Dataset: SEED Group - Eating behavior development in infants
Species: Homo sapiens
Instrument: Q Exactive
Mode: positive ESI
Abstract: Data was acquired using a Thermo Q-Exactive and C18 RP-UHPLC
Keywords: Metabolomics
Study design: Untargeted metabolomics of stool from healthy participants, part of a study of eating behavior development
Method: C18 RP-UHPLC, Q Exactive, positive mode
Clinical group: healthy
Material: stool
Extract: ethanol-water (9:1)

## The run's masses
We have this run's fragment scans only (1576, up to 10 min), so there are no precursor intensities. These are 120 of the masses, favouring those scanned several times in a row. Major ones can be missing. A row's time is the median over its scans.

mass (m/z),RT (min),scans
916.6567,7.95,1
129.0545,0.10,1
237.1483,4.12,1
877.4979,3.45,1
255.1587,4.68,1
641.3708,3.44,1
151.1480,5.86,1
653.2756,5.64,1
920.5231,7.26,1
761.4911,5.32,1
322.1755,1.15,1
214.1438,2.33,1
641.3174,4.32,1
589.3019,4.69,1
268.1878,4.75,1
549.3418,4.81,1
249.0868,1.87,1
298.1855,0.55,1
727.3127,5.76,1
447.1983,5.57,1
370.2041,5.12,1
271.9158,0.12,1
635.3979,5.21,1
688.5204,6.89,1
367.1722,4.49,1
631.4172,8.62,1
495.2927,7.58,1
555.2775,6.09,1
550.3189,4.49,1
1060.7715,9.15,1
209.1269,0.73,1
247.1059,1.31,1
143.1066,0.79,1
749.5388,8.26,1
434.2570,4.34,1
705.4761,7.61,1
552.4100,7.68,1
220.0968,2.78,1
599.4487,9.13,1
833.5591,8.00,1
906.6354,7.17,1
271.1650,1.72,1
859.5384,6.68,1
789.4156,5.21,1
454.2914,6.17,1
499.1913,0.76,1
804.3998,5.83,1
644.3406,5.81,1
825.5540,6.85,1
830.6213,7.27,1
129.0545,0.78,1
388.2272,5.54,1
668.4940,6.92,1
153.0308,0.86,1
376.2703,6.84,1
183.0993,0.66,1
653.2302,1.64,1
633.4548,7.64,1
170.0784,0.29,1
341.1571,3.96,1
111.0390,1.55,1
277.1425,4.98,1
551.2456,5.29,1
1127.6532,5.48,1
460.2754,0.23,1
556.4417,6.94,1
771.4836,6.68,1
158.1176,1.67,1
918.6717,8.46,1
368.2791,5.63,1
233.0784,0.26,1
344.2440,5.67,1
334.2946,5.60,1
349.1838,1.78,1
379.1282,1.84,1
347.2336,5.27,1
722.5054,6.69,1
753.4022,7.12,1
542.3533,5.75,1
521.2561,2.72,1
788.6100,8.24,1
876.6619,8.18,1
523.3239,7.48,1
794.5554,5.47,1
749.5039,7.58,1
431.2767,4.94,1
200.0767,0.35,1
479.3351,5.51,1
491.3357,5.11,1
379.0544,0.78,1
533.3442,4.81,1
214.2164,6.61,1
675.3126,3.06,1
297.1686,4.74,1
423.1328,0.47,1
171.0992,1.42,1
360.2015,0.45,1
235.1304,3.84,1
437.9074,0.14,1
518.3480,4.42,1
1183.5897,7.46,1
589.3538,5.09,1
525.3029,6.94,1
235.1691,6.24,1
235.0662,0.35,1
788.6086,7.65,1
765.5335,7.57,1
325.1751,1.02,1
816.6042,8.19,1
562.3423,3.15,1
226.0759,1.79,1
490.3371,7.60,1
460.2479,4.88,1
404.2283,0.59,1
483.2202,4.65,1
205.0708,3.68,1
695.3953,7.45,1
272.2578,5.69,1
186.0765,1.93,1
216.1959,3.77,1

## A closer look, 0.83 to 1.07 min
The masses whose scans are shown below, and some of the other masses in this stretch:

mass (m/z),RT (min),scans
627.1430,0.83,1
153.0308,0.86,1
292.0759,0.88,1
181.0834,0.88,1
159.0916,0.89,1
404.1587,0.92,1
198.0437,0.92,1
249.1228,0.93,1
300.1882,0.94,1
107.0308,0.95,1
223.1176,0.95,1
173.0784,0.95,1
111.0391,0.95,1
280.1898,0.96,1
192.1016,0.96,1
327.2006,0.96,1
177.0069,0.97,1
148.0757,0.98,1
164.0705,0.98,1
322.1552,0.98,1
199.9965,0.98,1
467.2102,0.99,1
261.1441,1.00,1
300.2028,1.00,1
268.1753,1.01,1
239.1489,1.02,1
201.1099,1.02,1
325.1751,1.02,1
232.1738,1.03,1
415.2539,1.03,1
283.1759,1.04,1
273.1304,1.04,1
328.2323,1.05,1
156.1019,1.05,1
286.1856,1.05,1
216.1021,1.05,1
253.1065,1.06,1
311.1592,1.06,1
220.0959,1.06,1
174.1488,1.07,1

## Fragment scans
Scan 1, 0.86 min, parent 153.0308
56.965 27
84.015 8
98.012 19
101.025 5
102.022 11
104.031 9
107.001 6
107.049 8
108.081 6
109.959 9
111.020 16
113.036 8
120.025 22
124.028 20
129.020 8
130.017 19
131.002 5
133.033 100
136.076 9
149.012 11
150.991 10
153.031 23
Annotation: Precursor loses C2H2O to 111.020.

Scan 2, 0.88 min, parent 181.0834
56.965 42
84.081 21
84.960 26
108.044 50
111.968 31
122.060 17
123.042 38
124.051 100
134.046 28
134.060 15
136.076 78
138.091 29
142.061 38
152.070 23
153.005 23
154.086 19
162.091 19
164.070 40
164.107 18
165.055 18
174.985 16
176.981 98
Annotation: By mass alone: 142.061 C5H8N3O2+, 136.076 C8H10NO+, 124.051 C5H6N3O+, 122.060 C7H8NO+, 108.044 C6H6NO+.

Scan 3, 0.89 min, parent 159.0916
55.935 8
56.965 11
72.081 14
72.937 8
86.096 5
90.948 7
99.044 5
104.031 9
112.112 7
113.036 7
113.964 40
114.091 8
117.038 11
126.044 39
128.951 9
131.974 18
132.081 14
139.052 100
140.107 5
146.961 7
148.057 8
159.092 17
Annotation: Ion formula probably C10H11N2+. This scan alone may not settle the call. Some main peaks are unassigned, so the spectrum may be mixed.

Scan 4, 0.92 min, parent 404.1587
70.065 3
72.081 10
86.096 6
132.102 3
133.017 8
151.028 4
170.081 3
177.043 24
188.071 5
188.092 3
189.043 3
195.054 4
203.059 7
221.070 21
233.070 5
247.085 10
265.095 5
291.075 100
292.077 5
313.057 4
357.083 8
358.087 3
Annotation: By mass alone: 86.096 C5H12N+, 72.081 C4H10N+.

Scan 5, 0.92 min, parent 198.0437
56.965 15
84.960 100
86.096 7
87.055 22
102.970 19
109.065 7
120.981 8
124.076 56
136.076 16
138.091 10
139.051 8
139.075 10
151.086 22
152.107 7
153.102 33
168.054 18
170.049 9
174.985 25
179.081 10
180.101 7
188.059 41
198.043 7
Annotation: Probably not a sample metabolite as such: calcium adduct ion, CaC7H12NO3+. Confidence 0.55.

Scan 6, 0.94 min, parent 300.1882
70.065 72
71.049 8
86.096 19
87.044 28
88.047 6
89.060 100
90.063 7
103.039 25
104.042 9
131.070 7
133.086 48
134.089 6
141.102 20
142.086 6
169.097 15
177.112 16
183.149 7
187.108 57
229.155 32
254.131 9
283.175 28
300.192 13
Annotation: By mass alone: 131.070 C6H11O3+, 103.039 C4H7O3+, 89.060 C4H9O2+, 87.044 C4H7O2+, 86.096 C5H12N+, 71.049 C4H7O+, 70.065 C4H8N+.

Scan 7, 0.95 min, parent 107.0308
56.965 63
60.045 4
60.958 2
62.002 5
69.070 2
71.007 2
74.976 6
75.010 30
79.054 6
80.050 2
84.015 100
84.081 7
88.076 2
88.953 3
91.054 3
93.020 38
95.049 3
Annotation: No annotation.

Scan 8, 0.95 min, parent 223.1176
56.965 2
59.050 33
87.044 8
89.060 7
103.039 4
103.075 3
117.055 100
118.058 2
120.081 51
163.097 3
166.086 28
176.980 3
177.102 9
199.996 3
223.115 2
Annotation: By mass alone: 120.081 C8H10N+, 117.055 C5H9O3+, 89.060 C4H9O2+, 87.044 C4H7O2+, 59.050 C3H7O+.

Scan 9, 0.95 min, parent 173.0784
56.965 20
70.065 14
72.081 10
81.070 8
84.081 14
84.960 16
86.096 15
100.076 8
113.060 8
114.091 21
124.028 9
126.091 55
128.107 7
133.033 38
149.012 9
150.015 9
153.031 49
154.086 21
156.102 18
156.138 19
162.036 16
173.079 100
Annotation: By mass alone: 100.076 C5H10NO+, 70.065 C4H8N+.

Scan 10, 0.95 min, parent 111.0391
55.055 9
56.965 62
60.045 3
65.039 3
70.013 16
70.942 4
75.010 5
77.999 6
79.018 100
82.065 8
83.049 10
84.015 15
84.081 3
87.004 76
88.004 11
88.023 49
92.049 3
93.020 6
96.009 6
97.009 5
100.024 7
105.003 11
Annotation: No annotation.

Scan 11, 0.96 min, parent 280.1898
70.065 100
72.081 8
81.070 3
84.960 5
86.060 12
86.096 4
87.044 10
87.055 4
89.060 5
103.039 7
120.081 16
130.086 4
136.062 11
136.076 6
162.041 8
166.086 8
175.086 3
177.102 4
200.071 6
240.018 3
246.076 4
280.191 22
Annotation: Ion formula probably C16H26NO3+. Confidence 0.83.
Annotated peaks: 280.191 C16H26NO3+ (precursor) | 166.086 C9H12NO2+ | 136.076 C8H10NO+ | 120.081 C8H10N+ | 103.039 C4H7O3+ | 87.044 C4H7O2+ | 86.060 C4H8NO+ | 72.081 C4H10N+ | 70.065 C4H8N+

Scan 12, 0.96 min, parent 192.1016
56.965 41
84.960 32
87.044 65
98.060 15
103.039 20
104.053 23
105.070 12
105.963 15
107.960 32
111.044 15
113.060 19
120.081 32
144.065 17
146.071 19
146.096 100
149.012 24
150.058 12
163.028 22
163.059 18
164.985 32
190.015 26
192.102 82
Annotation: Composition C11H14NO2+; not identified further.

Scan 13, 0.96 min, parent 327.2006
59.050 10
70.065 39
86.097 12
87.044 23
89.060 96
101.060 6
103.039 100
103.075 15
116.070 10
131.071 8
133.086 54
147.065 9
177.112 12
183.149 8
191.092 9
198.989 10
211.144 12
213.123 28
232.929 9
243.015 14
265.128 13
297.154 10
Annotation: By mass alone: 131.071 C6H11O3+, 116.070 C5H10NO2+, 103.075 C5H11O2+, 103.039 C4H7O3+, 101.060 C5H9O2+, 89.060 C4H9O2+, 87.044 C4H7O2+, 86.097 C5H12N+, 70.065 C4H8N+, 59.050 C3H7O+.

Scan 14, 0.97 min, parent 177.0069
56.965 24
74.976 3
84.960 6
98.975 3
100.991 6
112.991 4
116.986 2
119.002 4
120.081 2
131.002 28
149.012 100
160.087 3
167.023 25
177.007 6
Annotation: Probably not a sample metabolite as such: calcium adduct ion, CaC4H9O5+. Confidence 0.97.

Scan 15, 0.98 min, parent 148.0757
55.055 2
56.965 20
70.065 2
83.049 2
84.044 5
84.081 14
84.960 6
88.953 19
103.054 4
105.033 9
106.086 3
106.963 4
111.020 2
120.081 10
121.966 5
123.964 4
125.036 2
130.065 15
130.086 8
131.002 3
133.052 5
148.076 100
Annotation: C9H10NO+; most likely C9H9NO as [M+H]+. No structure assigned.

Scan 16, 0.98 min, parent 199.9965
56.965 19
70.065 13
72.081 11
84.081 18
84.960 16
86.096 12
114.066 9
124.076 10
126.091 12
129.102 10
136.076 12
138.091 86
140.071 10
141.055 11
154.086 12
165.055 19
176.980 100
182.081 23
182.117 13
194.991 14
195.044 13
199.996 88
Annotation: Probably not a sample metabolite as such: iron adduct ion, FeC2H9N4O2Na+. Confidence 0.93.

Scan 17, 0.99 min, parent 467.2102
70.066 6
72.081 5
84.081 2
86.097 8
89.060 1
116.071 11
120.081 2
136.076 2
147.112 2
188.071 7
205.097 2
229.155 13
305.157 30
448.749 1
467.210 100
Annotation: Precursor loses C6H10O5 to 305.157. By mass alone: 147.112 C6H15N2O2+, 136.076 C8H10NO+, 120.081 C8H10N+, 116.071 C5H10NO2+, 86.097 C5H12N+, 84.081 C5H10N+, 72.081 C4H10N+, 70.066 C4H8N+. Candidate ion formulas, none certain: C25H31N4O3S+, score 0.17.

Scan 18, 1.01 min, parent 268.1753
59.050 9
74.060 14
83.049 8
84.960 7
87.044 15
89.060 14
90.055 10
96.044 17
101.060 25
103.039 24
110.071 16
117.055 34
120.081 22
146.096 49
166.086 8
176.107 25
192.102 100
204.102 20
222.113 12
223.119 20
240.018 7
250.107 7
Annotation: Ion formula probably C11H26NO6+. The call may need more than this one scan. Confidence 0.66.
Annotated peaks: 223.119 C9H19O6+ | 166.086 C9H12NO2+ | 117.055 C5H9O3+ | 103.039 C4H7O3+ | 101.060 C5H9O2+ | 89.060 C4H9O2+ | 87.044 C4H7O2+ | 83.049 C5H7O+ | 59.050 C3H7O+

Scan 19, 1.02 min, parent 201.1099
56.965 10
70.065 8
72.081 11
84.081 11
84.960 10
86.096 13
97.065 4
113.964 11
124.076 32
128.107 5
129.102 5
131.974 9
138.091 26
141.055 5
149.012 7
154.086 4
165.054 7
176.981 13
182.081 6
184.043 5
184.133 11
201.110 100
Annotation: By mass alone: 141.055 C7H9O3+, 124.076 C7H10NO+, 84.081 C5H10N+, 72.081 C4H10N+, 70.065 C4H8N+.

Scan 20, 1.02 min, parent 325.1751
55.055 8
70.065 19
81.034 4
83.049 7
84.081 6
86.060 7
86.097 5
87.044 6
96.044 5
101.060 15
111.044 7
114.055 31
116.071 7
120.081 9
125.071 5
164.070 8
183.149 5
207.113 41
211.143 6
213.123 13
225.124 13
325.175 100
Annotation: Ion formula probably C16H25N2O5+. Confidence 0.59.
Annotated peaks: 325.175 C16H25N2O5+ (precursor) | 225.124 C11H17N2O3+ | 213.123 C10H17N2O3+ | 211.143 C11H19N2O2+ | 207.113 C11H15N2O2+ | 183.149 C10H19N2O+ | 164.070 C9H10NO2+ | 125.071 C6H9N2O+ | 120.081 C8H10N+ | 116.071 C5H10NO2+ | 114.055 C5H8NO2+ | 111.044 C6H7O2+ | 101.060 C5H9O2+ | 96.044 C5H6NO+ | 87.044 C4H7O2+ | 86.097 C5H12N+ | 86.060 C4H8NO+ | 84.081 C5H10N+ | 83.049 C5H7O+ | 81.034 C5H5O+ | 70.065 C4H8N+ | 55.055 C4H7+

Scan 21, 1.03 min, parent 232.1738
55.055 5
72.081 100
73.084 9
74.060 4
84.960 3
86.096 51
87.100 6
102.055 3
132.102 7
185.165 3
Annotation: C11H23N2O3+; most likely C11H22N2O3 as [M+H]+. No structure assigned. Confidence 0.93. Likely class: Carboxylic acids and derivatives. The selected precursor is its M+1 isotope peak.

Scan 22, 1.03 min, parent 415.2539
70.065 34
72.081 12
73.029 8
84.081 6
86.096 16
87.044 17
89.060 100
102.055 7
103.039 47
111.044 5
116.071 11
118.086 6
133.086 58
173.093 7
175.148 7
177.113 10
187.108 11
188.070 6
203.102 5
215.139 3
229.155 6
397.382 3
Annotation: By mass alone: 118.086 C5H12NO2+, 116.071 C5H10NO2+, 111.044 C6H7O2+, 103.039 C4H7O3+, 102.055 C4H8NO2+, 89.060 C4H9O2+, 87.044 C4H7O2+, 86.096 C5H12N+, 84.081 C5H10N+, 73.029 C3H5O2+, 72.081 C4H10N+, 70.065 C4H8N+. Candidate ion formulas, none certain: C19H35N4O6+, score 0.11.

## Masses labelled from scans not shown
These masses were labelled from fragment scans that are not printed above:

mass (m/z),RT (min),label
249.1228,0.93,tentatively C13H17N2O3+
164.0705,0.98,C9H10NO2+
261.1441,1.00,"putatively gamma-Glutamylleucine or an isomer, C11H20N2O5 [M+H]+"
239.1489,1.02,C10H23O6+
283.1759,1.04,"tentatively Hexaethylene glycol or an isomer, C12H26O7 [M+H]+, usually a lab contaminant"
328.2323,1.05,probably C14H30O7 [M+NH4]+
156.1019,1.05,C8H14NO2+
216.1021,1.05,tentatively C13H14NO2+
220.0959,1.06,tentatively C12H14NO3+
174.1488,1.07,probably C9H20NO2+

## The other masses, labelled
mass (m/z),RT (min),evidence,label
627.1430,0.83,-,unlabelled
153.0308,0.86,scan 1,unlabelled
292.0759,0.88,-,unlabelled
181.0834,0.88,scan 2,unlabelled
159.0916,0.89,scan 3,tentatively C10H11N2+ (the spectrum may be mixed)
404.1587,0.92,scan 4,unlabelled
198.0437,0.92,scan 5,probably a calcium adduct ion
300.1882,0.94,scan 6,unlabelled
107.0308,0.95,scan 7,unlabelled
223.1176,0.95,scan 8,unlabelled
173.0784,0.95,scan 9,unlabelled
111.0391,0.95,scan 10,unlabelled
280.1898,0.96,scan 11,tentatively C16H26NO3+
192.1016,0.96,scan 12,probably C11H14NO2+
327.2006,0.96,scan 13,unlabelled
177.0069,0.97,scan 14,probably a calcium adduct ion
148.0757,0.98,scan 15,probably C9H9NO [M+H]+
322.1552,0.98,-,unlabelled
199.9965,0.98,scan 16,probably an iron adduct ion
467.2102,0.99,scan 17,unlabelled
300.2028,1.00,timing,"probably [M+NH4]+ of the molecule that gives 283.1759 (tentatively Hexaethylene glycol or an isomer), usually a lab contaminant"
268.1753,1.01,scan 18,tentatively C11H26NO6+
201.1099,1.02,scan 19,unlabelled
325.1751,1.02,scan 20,tentatively C16H25N2O5+
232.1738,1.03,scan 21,perhaps an isotope peak of C11H23N2O3+
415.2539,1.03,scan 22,unlabelled
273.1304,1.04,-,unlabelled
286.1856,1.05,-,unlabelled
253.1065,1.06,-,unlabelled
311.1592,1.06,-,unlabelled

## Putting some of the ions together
- At 1.04 min, 2 masses probably come from one molecule, tentatively Hexaethylene glycol or an isomer (C12H26O7), usually a lab contaminant: 283.1759 [M+H]+ and 300.2028 [M+NH4]+.